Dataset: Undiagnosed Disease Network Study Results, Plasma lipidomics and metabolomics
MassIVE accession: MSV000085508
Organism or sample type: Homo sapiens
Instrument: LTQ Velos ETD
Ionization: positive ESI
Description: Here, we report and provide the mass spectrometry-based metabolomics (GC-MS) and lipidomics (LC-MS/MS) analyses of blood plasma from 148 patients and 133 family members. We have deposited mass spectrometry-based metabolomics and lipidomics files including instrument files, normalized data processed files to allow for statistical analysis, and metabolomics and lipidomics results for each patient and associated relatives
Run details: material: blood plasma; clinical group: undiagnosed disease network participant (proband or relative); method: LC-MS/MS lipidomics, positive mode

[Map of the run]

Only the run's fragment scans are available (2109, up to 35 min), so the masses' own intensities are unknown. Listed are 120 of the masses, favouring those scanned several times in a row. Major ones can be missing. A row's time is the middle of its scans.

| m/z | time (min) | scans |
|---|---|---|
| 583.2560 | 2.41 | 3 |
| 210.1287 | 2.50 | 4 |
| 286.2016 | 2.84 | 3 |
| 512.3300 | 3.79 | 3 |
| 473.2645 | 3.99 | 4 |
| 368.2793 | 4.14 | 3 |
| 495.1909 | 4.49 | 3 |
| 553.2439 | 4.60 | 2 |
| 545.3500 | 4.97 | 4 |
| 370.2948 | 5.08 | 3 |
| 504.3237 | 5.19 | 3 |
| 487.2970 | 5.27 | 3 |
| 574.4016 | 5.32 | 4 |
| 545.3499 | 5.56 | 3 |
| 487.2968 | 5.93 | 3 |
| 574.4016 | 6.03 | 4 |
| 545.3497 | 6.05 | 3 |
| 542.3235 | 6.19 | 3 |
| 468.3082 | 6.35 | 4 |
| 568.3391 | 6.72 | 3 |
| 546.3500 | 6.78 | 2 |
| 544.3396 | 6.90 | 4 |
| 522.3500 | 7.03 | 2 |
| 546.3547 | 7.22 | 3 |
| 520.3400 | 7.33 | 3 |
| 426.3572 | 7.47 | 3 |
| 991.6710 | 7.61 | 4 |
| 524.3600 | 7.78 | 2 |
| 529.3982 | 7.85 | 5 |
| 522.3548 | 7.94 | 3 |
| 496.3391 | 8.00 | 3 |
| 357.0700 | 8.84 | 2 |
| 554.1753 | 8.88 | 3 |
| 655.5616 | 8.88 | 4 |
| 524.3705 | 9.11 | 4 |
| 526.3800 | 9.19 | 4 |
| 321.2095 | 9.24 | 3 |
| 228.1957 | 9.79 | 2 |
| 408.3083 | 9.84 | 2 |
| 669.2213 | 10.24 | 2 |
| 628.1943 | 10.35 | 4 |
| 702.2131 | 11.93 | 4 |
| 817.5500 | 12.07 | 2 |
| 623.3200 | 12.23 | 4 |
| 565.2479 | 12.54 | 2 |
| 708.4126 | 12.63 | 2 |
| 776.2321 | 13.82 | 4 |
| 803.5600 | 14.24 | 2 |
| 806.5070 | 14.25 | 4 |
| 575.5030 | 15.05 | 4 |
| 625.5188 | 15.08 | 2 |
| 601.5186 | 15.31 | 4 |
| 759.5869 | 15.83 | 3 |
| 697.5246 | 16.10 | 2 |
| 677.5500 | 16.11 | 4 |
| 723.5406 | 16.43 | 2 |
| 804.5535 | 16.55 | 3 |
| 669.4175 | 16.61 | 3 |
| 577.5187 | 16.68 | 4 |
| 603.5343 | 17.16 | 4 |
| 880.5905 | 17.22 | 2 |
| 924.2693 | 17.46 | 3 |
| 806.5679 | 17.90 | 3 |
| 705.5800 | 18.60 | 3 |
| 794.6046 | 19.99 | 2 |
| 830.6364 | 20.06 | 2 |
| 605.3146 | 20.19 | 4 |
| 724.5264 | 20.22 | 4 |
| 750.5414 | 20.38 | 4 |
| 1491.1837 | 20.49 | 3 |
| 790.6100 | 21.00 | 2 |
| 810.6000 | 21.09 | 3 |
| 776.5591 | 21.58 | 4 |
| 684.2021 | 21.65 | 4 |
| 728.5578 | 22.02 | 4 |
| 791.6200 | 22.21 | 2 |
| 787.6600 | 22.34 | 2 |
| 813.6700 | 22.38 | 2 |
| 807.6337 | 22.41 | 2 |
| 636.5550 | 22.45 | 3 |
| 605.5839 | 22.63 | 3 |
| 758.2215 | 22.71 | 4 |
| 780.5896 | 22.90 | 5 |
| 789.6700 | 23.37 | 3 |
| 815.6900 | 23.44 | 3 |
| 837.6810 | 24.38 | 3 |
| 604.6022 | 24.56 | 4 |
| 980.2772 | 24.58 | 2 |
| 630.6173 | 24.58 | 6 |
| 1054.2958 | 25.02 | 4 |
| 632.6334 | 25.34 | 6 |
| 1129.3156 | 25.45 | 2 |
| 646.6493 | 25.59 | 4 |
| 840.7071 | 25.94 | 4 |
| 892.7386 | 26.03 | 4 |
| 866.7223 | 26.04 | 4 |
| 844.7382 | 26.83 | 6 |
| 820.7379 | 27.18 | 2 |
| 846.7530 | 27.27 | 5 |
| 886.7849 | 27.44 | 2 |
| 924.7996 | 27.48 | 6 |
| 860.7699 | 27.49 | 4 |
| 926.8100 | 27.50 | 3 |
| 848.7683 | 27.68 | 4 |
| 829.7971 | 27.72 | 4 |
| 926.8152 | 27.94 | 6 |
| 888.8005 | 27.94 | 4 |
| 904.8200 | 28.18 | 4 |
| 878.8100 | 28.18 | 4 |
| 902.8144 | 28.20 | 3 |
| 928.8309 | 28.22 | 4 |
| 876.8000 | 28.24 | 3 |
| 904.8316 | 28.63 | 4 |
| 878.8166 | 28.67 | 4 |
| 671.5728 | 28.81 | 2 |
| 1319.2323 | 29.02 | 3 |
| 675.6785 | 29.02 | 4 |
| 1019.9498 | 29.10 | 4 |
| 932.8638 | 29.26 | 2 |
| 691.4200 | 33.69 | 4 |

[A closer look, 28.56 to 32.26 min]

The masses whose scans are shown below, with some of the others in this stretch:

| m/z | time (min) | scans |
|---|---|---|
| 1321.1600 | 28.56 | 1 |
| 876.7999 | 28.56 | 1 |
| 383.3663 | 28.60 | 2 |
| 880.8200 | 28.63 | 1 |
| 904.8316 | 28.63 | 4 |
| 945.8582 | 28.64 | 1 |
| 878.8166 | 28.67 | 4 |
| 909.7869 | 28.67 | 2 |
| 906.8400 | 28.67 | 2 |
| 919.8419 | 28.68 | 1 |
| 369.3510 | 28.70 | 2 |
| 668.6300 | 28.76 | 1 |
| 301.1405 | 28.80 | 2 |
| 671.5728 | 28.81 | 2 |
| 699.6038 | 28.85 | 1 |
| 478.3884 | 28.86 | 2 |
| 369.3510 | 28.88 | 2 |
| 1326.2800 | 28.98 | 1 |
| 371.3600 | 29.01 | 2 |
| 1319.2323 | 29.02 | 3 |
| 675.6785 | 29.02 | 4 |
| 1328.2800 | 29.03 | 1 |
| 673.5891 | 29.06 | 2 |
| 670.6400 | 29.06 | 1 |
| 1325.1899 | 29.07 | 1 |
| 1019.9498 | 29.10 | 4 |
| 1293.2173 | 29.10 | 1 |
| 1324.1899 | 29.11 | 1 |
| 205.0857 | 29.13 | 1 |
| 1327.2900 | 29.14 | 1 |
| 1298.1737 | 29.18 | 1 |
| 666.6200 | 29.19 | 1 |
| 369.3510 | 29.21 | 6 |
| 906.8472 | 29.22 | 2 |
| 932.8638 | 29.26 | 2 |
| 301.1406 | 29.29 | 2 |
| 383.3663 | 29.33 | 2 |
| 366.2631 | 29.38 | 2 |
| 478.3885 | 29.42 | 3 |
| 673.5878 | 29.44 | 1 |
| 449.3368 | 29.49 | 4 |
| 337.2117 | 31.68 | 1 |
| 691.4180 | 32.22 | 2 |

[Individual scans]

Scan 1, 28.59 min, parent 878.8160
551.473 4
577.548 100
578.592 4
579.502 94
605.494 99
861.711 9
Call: The ion is C55H108NO6+. This scan alone may not settle the call.

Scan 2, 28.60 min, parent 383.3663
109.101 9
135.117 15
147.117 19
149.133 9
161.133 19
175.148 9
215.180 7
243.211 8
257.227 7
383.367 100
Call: The ion is C28H47+. (p = 1.00). Class: Steroids and steroid derivatives.
Peak assignments: 383.367 C28H47+ precursor; 257.227 C19H29+; 243.211 C18H27+; 215.180 C16H23+; 175.148 C13H19+; 161.133 C12H17+; 149.133 C11H17+; 147.117 C11H15+; 135.117 C10H15+; 109.101 C8H13+

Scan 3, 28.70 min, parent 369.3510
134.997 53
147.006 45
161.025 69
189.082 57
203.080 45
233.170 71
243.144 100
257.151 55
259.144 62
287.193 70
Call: The ion is C27H45+. This scan alone may not settle the call. Much of the strong signal is not assigned to this ion.

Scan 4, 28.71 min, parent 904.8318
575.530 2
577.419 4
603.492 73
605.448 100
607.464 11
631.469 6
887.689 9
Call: Ion formula probably C57H110NO6+. Much of the strong signal is not assigned to this ion.

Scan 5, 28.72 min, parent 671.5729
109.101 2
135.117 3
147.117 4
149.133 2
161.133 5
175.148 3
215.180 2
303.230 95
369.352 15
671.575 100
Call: A weak lead: CE 18:2, C45H76O2, [M+Na]+. (p = 0.58).
Peak assignments: 671.575 C45H76NaO2+ precursor; 369.352 C27H45+; 303.230 C18H32NaO2+; 161.133 C12H17+

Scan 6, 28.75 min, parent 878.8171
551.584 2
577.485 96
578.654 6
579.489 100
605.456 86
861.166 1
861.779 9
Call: Ion formula probably C55H108NO6+. Much of the strong signal is not assigned to this ion.

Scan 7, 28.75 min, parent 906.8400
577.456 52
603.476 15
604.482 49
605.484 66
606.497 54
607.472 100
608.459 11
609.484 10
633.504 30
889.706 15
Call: Ion formula probably C57H110NO6+. The selected precursor is its M+2 isotope peak.

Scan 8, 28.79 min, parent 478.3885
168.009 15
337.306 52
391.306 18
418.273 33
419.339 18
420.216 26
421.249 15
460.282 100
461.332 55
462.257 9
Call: Ion formula probably C29H52NO4+. Much of the strong signal is not assigned to this ion.

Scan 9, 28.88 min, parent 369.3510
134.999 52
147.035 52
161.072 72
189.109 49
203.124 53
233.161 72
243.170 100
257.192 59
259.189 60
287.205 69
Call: The ion is C27H45+. This scan alone may not settle the call. Much of the strong signal is not assigned to this ion.

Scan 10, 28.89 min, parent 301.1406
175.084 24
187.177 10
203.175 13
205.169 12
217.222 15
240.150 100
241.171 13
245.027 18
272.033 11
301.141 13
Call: Ion formula probably C16H22NaO4+. This scan alone may not settle the call.

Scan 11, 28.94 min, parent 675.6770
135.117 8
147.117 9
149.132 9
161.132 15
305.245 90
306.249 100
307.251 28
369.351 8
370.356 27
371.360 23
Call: By mass alone: 147.117 C11H15+, 135.117 C10H15+.

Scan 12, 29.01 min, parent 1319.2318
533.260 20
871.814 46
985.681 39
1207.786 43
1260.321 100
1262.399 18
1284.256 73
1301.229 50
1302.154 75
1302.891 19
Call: The ion is C90H160NO4+. This ion alone may not settle the call. Much of the strong signal is not assigned to this ion.

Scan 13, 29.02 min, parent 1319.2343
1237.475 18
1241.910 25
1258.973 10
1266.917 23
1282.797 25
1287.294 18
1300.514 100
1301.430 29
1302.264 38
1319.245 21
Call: The ion is C90H160NO4+. This ion alone may not settle the call. Much of the strong signal is not assigned to this ion.

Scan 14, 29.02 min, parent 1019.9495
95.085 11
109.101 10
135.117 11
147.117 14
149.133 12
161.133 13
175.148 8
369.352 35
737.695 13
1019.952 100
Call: C72H123O2+; most likely C72H122O2 as [M+H]+. No structure assigned. This scan alone may not settle the call. (p = 0.71).
Structure candidates for C72H122O2 [M+H]+, most likely first: CC(C)CCCC(C)C1CCC2C3CC=C4CC(CCCCCCCCC=CCCCCCCCC(=O)OC5CCC6(C)C(=CCC7C6CCC6(C)C(C(C)CCCC(C)C)CCC76)C5)CCC4(C)C3CCC12C (25%); something else (75%)
Peak assignments: 1019.952 C72H123O2+ precursor; 737.695 C54H89+; 369.352 C27H45+; 175.148 C13H19+; 161.133 C12H17+; 149.133 C11H17+; 147.117 C11H15+; 135.117 C10H15+; 109.101 C8H13+; 95.085 C7H11+

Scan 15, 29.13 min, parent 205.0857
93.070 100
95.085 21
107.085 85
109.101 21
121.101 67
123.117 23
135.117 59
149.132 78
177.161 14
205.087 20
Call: The ion is C12H13O3+. (p = 0.97).
Peak assignments: 205.087 C12H13O3+ precursor; 121.101 C9H13+ (C3O3 lost); 107.085 C8H11+ (C4H2O3 lost); 93.070 C7H9+

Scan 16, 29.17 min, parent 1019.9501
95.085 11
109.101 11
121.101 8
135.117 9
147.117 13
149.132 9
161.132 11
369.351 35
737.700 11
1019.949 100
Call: Tentatively CC(C)CCCC(C)C1CCC2C3CC=C4CC(CCCCCCCCC=CCCCCCCCC(=O)OC5CCC6(C)C(=CCC7C6CCC6(C)C(C(C)CCCC(C)C)CCC76)C5)CCC4(C)C3CCC12C or a related isomer (C72H122O2, [M+H]+). (p = 0.50).
Structure candidates for C72H122O2 [M+H]+, most likely first: CC(C)CCCC(C)C1CCC2C3CC=C4CC(CCCCCCCCC=CCCCCCCCC(=O)OC5CCC6(C)C(=CCC7C6CCC6(C)C(C(C)CCCC(C)C)CCC76)C5)CCC4(C)C3CCC12C (40%); something else (60%)
Peak assignments: 1019.949 C72H123O2+ precursor; 369.351 C27H45+; 161.132 C12H17+; 149.132 C11H17+; 147.117 C11H15+; 135.117 C10H15+; 121.101 C9H13+; 109.101 C8H13+; 95.085 C7H11+

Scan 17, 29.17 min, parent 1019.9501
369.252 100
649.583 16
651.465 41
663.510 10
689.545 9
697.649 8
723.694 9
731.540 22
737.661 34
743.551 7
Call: Ion formula probably C72H123O2+. This scan alone may not settle the call. Much of the strong signal is not assigned to this ion.

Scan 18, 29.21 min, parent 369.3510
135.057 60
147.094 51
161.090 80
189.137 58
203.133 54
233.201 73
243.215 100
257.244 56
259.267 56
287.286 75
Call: Ion formula probably C27H45+. This scan alone may not settle the call. Much of the strong signal is not assigned to this ion.

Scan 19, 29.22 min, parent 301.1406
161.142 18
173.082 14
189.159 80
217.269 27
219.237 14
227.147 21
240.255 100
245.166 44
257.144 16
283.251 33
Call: Ion formula probably C16H22NaO4+. Much of the strong signal is not assigned to this ion.

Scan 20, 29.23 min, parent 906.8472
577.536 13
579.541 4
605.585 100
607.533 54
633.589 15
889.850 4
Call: The ion is C57H112NO6+.

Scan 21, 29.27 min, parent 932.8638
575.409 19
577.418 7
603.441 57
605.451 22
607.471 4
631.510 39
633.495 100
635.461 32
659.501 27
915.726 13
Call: Ion formula probably C59H114NO6+. Much of the strong signal is not assigned to this ion.

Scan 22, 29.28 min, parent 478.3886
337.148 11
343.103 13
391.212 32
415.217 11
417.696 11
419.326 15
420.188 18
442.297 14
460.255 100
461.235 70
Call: Ion formula probably C29H52NO4+. This scan alone may not settle the call. Much of the strong signal is not assigned to this ion.

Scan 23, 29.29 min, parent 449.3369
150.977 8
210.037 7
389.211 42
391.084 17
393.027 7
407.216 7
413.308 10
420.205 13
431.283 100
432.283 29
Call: Ion formula probably C26H45N2O4+. This scan alone may not settle the call. Much of the strong signal is not assigned to this ion.

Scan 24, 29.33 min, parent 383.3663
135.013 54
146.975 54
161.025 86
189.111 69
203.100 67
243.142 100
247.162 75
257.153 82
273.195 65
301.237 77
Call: The ion is C28H47+. This scan alone may not settle the call. Much of the strong signal is not assigned to this ion.

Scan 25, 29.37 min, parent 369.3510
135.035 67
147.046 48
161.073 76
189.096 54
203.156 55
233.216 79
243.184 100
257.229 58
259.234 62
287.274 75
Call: The ion is C27H45+. This scan alone may not settle the call. Much of the strong signal is not assigned to this ion.

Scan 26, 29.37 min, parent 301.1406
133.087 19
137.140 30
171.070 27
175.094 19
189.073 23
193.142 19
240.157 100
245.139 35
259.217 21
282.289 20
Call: Ion formula probably C16H22NaO4+. This scan alone may not settle the call. Much of the strong signal is not assigned to this ion.

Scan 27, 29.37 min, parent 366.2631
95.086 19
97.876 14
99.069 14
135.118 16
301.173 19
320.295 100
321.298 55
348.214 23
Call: Ion formula probably C21H36NO4+. This scan alone may not settle the call.

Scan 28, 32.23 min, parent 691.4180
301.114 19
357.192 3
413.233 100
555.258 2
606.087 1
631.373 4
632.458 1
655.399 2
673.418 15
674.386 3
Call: Ion formula probably C40H60NaO8+. (p = 0.72).
Peak assignments: 413.233 C25H33O5+

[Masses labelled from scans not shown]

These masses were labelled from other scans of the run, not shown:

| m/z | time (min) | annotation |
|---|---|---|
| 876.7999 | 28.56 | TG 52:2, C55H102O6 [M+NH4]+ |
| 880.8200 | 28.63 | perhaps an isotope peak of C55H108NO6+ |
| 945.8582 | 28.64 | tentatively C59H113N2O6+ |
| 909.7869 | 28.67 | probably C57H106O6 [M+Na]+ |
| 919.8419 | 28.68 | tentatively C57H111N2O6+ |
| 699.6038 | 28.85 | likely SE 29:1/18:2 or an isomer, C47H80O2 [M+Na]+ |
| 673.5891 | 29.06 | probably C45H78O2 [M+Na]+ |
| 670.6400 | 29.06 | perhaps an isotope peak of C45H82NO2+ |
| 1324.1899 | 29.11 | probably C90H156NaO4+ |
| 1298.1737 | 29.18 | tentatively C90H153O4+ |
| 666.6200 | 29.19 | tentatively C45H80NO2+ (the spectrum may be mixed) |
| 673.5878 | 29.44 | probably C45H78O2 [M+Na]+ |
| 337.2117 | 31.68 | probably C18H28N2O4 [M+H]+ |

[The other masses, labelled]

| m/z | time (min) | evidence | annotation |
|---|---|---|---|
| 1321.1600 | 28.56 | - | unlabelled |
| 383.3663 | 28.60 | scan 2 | C28H47+ |
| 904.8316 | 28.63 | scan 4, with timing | probably [M+NH4]+ of the molecule that gives 909.7869 (C57H106O6) |
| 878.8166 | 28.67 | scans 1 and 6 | probably C55H108NO6+ |
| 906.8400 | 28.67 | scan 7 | perhaps an isotope peak of C57H110NO6+ |
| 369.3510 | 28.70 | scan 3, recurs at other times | probably C27H45+ (the spectrum may be mixed) (perhaps background, or a peak's tail) |
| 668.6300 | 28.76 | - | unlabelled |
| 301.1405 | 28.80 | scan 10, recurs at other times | tentatively C16H22NaO4+ (perhaps background, or a peak's tail) |
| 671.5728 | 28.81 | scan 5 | tentatively CE 18:2, C45H76O2 [M+Na]+ |
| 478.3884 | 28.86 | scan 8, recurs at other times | tentatively C29H52NO4+ (the spectrum may be mixed) (perhaps background, or a peak's tail) |
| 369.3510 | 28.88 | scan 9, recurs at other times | probably C27H45+ (the spectrum may be mixed) (perhaps background, or a peak's tail) |
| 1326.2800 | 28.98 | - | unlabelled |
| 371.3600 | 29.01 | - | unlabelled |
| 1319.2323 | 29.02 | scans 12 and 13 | probably C90H160NO4+ (the spectrum may be mixed) |
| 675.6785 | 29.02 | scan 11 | unlabelled |
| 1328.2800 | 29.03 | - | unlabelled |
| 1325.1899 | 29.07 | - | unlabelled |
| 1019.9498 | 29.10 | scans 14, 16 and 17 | tentatively CC(C)CCCC(C)C1CCC2C3CC=C4CC(CCCCCCCCC=CCCCCCCCC(=O)OC5CCC6(C)C(=CCC7C6CCC6(C)C(C(C)CCCC(C)C)CCC76)C5)CCC4(C)C3CCC12C or an isomer, C72H122O2 [M+H]+ |
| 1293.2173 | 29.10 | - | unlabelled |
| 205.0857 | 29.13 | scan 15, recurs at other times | C12H13O3+ (perhaps background, or a peak's tail) |
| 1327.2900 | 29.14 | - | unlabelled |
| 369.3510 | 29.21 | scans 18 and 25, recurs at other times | tentatively C27H45+ (the spectrum may be mixed) (perhaps background, or a peak's tail) |
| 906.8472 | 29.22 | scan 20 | probably C57H112NO6+ |
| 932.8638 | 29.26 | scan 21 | tentatively C59H114NO6+ (the spectrum may be mixed) |
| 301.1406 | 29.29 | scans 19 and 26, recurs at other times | tentatively C16H22NaO4+ (the spectrum may be mixed) (perhaps background, or a peak's tail) |
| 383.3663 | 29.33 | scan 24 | probably C28H47+ (the spectrum may be mixed) |
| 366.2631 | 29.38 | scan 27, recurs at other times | tentatively C21H36NO4+ (perhaps background, or a peak's tail) |
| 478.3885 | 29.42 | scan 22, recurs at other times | tentatively C29H52NO4+ (the spectrum may be mixed) (perhaps background, or a peak's tail) |
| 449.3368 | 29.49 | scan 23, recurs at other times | tentatively C26H45N2O4+ (the spectrum may be mixed) (perhaps background, or a peak's tail) |
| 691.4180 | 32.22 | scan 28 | tentatively C40H60NaO8+ |

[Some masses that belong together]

- At 28.67 min, 2 masses probably come from one molecule, C57H106O6: 909.7869 [M+Na]+ and 904.8316 [M+NH4]+.